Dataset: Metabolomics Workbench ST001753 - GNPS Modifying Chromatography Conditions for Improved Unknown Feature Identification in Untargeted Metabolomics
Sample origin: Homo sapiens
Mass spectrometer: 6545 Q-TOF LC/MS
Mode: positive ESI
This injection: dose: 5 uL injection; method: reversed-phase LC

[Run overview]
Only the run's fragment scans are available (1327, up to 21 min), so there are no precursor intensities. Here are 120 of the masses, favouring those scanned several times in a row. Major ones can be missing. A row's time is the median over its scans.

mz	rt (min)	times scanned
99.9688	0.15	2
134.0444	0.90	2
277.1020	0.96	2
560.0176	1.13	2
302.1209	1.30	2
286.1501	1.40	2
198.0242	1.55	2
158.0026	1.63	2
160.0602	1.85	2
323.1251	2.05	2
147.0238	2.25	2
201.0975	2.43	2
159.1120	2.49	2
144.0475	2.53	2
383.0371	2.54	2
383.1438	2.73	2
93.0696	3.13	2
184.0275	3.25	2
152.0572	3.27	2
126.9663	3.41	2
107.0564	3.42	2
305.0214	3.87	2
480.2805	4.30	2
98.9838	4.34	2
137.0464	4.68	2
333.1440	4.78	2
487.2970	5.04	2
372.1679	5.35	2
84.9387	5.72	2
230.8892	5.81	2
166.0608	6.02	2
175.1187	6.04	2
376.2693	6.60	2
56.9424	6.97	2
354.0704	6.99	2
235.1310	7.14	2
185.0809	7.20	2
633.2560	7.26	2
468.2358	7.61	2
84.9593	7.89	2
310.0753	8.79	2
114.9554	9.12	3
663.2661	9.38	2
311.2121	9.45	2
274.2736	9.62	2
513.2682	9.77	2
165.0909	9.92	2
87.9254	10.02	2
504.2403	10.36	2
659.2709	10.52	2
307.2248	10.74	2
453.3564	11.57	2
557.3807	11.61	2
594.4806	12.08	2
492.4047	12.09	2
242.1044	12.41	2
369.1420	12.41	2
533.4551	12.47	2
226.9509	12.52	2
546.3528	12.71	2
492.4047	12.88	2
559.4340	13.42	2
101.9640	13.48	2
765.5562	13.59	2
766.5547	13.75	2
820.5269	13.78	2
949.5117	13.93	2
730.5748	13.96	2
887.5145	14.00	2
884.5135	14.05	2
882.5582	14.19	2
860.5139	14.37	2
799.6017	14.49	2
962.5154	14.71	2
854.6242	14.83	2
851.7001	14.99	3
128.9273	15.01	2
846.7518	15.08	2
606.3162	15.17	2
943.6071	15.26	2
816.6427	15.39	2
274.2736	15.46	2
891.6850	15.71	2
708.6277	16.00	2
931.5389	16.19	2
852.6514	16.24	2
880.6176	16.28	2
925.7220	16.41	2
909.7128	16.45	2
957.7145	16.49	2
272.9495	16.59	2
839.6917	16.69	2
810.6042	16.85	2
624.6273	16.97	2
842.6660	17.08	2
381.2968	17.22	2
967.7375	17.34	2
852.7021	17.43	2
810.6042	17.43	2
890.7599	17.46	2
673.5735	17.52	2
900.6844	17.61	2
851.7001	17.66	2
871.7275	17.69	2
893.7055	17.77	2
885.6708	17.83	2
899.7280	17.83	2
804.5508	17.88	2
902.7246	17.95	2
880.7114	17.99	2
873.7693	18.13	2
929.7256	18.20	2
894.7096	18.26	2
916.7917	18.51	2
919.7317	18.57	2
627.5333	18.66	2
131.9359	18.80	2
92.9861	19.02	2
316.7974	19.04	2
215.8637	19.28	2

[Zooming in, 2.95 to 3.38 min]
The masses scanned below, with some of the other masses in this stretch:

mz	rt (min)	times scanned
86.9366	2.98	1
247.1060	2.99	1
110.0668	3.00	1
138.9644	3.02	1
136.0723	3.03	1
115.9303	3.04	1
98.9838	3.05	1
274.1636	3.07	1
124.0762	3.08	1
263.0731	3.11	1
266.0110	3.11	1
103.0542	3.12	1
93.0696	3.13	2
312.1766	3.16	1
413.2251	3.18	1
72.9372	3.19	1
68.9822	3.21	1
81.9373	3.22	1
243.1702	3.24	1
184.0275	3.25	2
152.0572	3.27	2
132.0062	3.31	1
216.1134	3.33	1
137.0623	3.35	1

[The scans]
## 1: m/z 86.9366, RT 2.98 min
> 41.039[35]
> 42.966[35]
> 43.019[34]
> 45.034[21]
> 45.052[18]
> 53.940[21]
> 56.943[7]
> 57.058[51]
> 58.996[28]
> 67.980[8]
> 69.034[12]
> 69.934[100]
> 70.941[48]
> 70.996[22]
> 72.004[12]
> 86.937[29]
Not annotated.

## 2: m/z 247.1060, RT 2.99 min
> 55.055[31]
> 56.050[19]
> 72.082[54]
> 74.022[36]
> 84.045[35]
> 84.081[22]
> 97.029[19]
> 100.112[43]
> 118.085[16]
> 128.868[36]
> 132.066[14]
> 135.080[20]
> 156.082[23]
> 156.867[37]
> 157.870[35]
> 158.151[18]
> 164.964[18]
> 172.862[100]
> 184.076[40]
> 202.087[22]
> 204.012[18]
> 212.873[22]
Low-mass fragments fit 132.066 C5H10NO3+, 118.085 C5H12NO2+, 100.112 C6H14N+, 84.081 C5H10N+, 84.045 C4H6NO+, 72.082 C4H10N+, 56.050 C3H6N+, 55.055 C4H7+.

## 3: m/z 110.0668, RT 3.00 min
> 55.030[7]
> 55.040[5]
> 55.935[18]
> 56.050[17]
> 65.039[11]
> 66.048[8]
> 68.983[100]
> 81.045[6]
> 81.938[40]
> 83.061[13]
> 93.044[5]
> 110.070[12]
No confident match or formula.

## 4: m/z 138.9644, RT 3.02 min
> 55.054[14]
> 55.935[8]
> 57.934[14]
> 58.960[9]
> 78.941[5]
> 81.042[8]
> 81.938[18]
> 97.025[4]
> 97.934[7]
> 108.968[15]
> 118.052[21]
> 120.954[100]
Neutral losses: H2O to 120.954.

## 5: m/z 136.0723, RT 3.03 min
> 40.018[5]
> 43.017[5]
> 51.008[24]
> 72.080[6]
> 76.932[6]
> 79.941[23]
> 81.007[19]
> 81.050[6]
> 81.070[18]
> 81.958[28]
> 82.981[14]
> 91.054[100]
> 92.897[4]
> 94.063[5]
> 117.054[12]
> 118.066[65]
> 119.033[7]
Low-mass fragments fit 81.070 C6H9+, 72.080 C4H10N+, 43.017 C2H3O+.

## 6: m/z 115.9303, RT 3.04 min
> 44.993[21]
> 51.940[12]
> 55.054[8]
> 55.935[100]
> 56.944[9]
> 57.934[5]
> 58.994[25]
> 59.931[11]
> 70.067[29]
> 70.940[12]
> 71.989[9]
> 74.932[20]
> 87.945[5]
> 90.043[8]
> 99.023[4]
Likely inorganic or metal-containing ion.

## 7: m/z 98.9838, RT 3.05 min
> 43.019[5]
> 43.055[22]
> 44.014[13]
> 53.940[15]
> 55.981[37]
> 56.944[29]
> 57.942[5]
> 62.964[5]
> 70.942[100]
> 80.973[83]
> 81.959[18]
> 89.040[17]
Likely inorganic or metal-containing ion.

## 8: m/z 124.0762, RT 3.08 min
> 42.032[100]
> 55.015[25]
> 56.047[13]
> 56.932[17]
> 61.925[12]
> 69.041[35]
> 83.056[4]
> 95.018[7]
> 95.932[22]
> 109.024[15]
Ion formula C7H10NO+; adduct and structure open. A better scan would help confirm this. Much of the strong signal is not assigned to this ion.

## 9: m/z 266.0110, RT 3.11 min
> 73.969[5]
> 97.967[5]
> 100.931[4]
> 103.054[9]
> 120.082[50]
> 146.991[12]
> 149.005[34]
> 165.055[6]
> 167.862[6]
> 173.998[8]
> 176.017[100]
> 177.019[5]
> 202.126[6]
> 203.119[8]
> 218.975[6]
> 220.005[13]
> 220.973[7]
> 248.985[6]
C11H8NO5S+; most likely C11H7NO5S as [M+H]+. No structure assigned.
Structure candidates for C11H7NO5S [M+H]+, most likely first: O=C(O)c1cc(-c2c[nH]c(=O)cc2C(=O)O)cs1 0.13; O=C(O)c1c[nH]c(=O)c(-c2csc(C(=O)O)c2)c1 0.10; 2-oxo-2-[(4-oxo-5H-1,2-benzothiazepin-5-yl)oxy]acetic acid, O=C(O)C(=O)OC1C(=O)C=NSc2ccccc21 0.05; other 0.72
Annotated peaks: 73.969 = CNOS+; 103.054 = C8H7+; 149.005 = C8H5OS+; 176.017 = C9H6NOS+ loss of C2H2O4; 220.005 = C10H6NO3S+ loss of CH2O2

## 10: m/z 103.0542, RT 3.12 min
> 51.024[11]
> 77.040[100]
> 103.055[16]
Best ion formula, uncertain: C8H7+. Another ion of the same compound would help confirm this.

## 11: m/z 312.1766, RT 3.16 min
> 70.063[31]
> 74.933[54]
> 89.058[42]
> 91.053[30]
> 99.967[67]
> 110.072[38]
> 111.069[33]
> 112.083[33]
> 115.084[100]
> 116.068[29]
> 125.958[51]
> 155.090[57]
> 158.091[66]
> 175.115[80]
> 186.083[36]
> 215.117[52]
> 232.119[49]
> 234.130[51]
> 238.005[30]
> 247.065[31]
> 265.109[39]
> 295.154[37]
Neutral losses: C6H6 to 234.130.

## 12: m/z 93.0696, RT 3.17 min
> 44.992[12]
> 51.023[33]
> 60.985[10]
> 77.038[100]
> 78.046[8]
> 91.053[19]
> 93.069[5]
Ion formula C7H9+; adduct and structure open.
Annotated peaks: 51.023 = C4H3+ loss of C3H6; 77.038 = C6H5+ loss of CH4; 93.069 = precursor

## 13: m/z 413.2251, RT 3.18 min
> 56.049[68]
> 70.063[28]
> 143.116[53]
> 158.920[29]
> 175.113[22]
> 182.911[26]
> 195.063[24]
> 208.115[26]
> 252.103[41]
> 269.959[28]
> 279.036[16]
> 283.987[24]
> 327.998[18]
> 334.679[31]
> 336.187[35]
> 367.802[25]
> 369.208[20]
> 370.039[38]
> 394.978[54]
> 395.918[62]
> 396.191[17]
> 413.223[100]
Low-mass fragments fit 56.049 C3H6N+.

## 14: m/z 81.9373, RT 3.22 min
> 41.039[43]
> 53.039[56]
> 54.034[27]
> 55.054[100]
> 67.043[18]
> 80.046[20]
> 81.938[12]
Unknown.

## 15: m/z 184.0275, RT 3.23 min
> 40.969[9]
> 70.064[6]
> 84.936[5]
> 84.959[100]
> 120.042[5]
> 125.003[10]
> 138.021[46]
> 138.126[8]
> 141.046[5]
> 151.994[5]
Neutral losses: CH2O2 to 138.021.

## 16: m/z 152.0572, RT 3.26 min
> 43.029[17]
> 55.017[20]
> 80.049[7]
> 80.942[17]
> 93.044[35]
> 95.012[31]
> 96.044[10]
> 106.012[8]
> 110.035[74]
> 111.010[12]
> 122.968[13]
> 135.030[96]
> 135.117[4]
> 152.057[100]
Ion formula C5H6N5O+; adduct and structure open. Likely class: Imidazopyrimidines.
Annotated peaks: 95.012 = C3HN3O+•; 110.035 = C4H4N3O+ loss of CH2N2; 135.030 = C5H3N4O+ loss of NH3; 152.057 = precursor

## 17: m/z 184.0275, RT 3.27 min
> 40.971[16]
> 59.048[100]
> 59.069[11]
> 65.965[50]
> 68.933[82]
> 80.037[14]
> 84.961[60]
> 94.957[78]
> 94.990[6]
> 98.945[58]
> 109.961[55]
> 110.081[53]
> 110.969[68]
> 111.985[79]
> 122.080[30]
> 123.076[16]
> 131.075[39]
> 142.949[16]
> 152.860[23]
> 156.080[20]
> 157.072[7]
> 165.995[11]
Low-mass fragments fit 59.048 C3H7O+.

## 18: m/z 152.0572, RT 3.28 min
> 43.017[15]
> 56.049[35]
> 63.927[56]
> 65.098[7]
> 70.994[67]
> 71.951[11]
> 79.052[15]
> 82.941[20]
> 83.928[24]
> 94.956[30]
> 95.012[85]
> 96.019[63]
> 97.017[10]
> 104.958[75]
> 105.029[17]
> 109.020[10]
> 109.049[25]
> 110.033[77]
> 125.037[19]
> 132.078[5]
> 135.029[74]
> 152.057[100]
Ion formula C5H6N5O+; adduct and structure open. Much of the strong signal is not assigned to this ion.

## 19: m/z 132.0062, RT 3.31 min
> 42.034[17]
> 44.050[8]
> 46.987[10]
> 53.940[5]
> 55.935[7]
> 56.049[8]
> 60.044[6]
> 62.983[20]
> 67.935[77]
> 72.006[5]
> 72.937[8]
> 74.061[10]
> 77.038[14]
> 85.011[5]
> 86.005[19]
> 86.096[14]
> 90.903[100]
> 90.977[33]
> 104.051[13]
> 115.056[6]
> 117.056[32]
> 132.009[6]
No annotation.

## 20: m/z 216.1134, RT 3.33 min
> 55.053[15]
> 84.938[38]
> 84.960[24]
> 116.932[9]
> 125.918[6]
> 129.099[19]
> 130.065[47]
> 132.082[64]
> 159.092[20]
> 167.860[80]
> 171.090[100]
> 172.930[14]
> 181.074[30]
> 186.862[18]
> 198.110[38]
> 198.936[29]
Best ion formula, uncertain: C12H14N3O+.

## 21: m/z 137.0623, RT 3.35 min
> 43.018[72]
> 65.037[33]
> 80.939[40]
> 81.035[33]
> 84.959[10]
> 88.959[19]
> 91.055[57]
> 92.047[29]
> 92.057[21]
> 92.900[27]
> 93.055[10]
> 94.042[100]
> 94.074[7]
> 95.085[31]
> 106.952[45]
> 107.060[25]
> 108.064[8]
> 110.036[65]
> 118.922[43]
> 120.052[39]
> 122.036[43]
Not annotated.

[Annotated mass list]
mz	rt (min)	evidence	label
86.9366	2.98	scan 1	unknown
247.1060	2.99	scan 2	unknown
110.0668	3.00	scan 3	unknown
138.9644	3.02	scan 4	unknown
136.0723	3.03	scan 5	unknown
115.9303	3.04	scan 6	probably an inorganic or metal-containing ion
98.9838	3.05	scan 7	probably an inorganic or metal-containing ion
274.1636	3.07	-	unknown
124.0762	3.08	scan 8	probably C7H10NO+ (the spectrum may be mixed)
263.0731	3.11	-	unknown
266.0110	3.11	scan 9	probably C11H7NO5S [M+H]+
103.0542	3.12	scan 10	tentatively C8H7+
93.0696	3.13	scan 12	C7H9+
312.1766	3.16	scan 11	unknown
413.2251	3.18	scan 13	unknown
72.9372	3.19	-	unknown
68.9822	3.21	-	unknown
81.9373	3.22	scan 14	unknown
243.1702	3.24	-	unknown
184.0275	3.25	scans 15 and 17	unknown
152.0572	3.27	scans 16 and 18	C5H6N5O+
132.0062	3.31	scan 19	unknown
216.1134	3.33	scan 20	tentatively C12H14N3O+
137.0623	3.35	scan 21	unknown